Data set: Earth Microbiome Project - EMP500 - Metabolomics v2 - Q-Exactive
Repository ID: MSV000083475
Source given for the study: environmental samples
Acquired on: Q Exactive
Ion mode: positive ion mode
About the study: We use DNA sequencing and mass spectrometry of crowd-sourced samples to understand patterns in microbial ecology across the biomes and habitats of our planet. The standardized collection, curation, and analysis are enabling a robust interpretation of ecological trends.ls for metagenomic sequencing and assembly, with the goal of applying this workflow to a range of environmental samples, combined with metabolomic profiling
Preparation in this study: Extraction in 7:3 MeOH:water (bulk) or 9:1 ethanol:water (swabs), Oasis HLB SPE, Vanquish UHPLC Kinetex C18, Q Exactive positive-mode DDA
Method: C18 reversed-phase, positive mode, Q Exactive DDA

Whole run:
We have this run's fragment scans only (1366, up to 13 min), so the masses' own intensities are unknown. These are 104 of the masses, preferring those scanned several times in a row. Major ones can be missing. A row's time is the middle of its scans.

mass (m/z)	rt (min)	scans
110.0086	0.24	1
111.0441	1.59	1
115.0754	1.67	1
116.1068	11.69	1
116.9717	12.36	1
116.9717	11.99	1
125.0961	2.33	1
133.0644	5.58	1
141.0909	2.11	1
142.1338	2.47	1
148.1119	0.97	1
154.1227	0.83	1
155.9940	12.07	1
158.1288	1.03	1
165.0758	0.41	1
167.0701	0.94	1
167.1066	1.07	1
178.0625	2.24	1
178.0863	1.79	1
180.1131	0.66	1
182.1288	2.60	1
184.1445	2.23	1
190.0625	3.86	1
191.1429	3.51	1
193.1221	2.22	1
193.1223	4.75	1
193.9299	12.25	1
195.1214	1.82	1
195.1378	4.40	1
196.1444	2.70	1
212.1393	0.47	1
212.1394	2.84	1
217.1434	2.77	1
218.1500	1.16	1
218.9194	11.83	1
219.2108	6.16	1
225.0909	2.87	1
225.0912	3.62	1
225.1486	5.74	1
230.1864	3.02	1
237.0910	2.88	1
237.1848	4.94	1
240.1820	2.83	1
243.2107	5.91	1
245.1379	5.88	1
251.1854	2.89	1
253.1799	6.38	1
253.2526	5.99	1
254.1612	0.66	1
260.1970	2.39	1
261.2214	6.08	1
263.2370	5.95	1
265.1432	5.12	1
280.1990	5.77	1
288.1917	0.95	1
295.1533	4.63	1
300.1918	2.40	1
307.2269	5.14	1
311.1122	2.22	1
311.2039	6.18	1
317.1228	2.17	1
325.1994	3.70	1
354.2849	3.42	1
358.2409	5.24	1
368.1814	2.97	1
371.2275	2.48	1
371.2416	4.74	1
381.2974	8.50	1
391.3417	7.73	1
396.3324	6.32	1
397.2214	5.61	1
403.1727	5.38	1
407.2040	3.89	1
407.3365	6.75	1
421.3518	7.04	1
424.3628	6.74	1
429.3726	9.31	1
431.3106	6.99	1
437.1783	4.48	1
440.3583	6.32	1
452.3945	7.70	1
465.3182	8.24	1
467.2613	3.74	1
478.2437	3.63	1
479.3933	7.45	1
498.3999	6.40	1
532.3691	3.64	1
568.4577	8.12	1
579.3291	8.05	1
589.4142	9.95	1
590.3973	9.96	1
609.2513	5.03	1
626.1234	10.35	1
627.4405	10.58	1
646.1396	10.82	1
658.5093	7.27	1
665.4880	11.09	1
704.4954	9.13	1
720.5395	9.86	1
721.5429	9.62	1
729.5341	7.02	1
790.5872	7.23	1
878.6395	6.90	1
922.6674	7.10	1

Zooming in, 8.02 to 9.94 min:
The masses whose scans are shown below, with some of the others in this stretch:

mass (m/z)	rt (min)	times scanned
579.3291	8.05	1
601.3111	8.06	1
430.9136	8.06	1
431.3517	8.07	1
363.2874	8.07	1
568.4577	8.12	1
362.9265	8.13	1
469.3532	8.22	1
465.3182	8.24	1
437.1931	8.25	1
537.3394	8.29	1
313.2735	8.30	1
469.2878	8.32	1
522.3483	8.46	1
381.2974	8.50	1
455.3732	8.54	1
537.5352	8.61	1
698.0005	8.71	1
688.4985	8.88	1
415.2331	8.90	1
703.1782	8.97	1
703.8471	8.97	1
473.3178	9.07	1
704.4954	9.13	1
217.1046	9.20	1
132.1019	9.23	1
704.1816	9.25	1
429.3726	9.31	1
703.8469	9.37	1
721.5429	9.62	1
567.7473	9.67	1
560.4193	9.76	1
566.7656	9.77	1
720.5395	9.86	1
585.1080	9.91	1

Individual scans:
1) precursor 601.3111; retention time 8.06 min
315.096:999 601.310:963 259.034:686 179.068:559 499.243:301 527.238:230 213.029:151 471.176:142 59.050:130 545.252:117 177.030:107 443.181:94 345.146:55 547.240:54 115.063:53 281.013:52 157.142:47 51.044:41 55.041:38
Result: Likely formula C28H51O10P ([M+Na]+, ion C28H51NaO10P+). A better scan would help confirm this. (p = 0.79).
Annotated peaks: 601.310 C28H51NaO10P+ (precursor); 527.238 C24H41NaO9P+ (loss of C4H10O); 499.243 C23H41NaO8P+; 471.176 C20H33NaO9P+; 443.181 C19H33NaO8P+; 345.146 C16H26O6P+; 315.096 C12H21NaO6P+; 259.034 C8H13NaO6P+; 213.029 C7H11NaO4P+; 179.068 C8H12NaO3+; 59.050 C3H7O+

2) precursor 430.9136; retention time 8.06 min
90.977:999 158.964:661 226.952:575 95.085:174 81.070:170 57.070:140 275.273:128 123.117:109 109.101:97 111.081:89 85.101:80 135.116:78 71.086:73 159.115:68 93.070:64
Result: Reads as salt cluster ion. (p = 0.84)

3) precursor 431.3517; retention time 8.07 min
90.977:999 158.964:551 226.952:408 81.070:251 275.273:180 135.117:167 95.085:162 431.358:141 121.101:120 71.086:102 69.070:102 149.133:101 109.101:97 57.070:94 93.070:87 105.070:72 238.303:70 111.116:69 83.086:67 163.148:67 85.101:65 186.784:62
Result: Ion formula C28H47O3+; adduct and structure open. A better scan would help confirm this. Some main peaks are unassigned, so the spectrum may be mixed.

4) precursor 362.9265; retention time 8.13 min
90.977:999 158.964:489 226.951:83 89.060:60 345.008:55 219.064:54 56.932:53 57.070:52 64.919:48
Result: Reads as salt cluster ion. (p = 0.94)

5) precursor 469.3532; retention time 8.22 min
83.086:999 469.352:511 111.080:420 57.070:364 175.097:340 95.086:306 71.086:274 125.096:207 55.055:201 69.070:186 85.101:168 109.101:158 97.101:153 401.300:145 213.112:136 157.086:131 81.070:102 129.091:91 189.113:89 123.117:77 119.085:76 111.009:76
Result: Best ion formula, uncertain: C27H49O6+. (p = 0.88).
Annotated peaks: 469.352 C27H49O6+ (precursor); 213.112 C11H17O4+; 189.113 C9H17O4+; 175.097 C8H15O4+; 157.086 C8H13O3+; 129.091 C7H13O2+; 125.096 C8H13O+; 123.117 C9H15+; 119.085 C9H11+; 111.080 C7H11O+; 109.101 C8H13+; 97.101 C7H13+; 95.086 C7H11+; 85.101 C6H13+; 83.086 C6H11+; 81.070 C6H9+; 71.086 C5H11+; 69.070 C5H9+; 57.070 C4H9+; 55.055 C4H7+

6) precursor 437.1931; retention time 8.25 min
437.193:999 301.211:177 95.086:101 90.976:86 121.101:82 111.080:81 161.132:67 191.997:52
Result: Ion formula C24H30NaO6+; adduct and structure open. This ion alone may not settle the call. (p = 0.91).
Annotated peaks: 437.193 C24H30NaO6+ (precursor); 161.132 C12H17+; 121.101 C9H13+; 111.080 C7H11O+; 95.086 C7H11+

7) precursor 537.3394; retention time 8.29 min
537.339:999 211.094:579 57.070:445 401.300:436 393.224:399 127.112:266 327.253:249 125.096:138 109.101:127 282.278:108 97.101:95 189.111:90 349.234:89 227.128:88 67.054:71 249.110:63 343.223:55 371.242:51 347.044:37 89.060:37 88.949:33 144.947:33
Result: Best ion formula, uncertain: C28H50NaO8+.
Annotated peaks: 537.339 C28H50NaO8+ (precursor); 393.224 C20H34NaO6+; 371.242 C20H35O6+; 349.234 C19H34NaO4+; 343.223 C20H32NaO3+; 327.253 C19H35O4+; 249.110 C12H18NaO4+; 227.128 C12H19O4+; 211.094 C9H16NaO4+; 189.111 C9H17O4+; 127.112 C8H15O+; 125.096 C8H13O+; 109.101 C8H13+; 97.101 C7H13+; 67.054 C5H7+; 57.070 C4H9+

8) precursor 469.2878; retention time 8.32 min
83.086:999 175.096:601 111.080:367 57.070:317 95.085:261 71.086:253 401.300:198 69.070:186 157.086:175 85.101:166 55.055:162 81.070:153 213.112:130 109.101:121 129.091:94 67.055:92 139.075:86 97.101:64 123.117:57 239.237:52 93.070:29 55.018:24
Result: Low-mass fragments fit 157.086 C8H13O3+, 139.075 C8H11O2+, 129.091 C7H13O2+, 123.117 C9H15+, 111.080 C7H11O+, 109.101 C8H13+, 97.101 C7H13+, 95.085 C7H11+, 85.101 C6H13+, 83.086 C6H11+, 81.070 C6H9+, 71.086 C5H11+, 69.070 C5H9+, 67.055 C5H7+, 57.070 C4H9+, 55.055 C4H7+.

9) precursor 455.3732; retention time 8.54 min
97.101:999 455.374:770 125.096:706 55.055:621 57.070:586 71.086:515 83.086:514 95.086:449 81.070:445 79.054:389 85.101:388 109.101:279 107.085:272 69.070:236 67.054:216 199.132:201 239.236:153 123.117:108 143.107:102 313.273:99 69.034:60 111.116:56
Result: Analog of Bis(2-ethylhexyl) nonanedioate (CCCCC(CC)COC(=O)CCCCCCCC(=O)OCC(CC)CCCC); mass difference +42.0106, +C2H2O. Likely C27H50O5, observed as [M+H]+. Treat the relationship as a lead only.
Annotated peaks: 455.374 C27H51O5+ (precursor); 143.107 C8H15O2+; 125.096 C8H13O+; 107.085 C8H11+; 97.101 C7H13+; 83.086 C6H11+; 81.070 C6H9+; 79.054 C6H7+; 71.086 C5H11+; 69.070 C5H9+; 69.034 C4H5O+; 67.054 C5H7+; 57.070 C4H9+; 55.055 C4H7+

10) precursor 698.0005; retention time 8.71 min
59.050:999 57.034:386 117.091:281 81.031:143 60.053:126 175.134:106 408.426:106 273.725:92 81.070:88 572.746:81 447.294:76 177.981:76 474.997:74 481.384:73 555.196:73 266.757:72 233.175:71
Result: Low-mass fragments fit 117.091 C6H13O2+, 81.070 C6H9+, 59.050 C3H7O+, 57.034 C3H5O+.

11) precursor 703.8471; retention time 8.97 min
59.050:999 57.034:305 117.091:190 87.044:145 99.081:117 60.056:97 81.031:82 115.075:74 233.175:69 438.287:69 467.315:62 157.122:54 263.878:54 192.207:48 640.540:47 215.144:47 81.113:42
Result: Low-mass fragments fit 157.122 C9H17O2+, 117.091 C6H13O2+, 115.075 C6H11O2+, 99.081 C6H11O+, 87.044 C4H7O2+, 59.050 C3H7O+, 57.034 C3H5O+.

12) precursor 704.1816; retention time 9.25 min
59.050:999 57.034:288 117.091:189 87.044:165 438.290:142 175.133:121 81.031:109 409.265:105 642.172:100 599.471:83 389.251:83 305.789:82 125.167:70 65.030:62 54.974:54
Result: Low-mass fragments fit 117.091 C6H13O2+, 87.044 C4H7O2+, 59.050 C3H7O+, 57.034 C3H5O+.

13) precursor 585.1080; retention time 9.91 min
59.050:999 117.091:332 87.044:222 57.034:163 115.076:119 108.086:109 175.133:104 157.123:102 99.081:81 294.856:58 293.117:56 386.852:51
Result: C24H25O17+ fits the precursor's mass; [M+H]+ of C24H24O17. Structure not assigned.
Annotated peaks: 293.117 C19H17O3+; 117.091 C6H13O2+; 115.076 C6H11O2+; 99.081 C6H11O+; 87.044 C4H7O2+; 59.050 C3H7O+; 57.034 C3H5O+

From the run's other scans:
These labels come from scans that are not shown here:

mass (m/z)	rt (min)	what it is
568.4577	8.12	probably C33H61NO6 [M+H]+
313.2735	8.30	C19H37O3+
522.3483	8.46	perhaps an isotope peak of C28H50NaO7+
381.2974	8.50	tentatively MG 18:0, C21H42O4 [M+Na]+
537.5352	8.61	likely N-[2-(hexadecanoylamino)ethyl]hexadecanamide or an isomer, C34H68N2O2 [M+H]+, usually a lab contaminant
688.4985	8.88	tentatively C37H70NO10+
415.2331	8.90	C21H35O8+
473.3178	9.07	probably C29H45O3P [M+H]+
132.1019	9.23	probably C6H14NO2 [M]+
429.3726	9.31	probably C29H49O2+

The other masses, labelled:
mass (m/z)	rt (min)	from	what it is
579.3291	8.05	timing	probably [M+H]+ of the molecule that gives 601.3111 (C28H51O10P)
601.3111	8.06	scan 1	probably C28H51O10P [M+Na]+
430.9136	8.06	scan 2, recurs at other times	probably a salt cluster ion (perhaps background, or a peak's tail)
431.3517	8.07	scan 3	probably C28H47O3+ (the spectrum may be mixed)
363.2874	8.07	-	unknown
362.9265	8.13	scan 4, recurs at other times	probably a salt cluster ion (perhaps background, or a peak's tail)
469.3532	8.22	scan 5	tentatively C27H49O6+
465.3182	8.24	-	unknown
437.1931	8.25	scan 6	probably C24H30NaO6+
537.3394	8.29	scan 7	tentatively C28H50NaO8+
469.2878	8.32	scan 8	unknown
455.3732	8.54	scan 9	probably C27H50O5 [M+H]+
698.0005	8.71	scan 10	unknown
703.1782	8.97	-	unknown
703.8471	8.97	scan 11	unknown
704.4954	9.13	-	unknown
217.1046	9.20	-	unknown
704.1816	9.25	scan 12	unknown
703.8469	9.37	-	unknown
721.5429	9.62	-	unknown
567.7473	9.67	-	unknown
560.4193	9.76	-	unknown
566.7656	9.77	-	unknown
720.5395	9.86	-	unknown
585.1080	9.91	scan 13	probably C24H24O17 [M+H]+

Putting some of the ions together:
- At 8.06 min, 2 masses probably come from one molecule, C28H51O10P: 601.3111 [M+Na]+ and 579.3291 [M+H]+.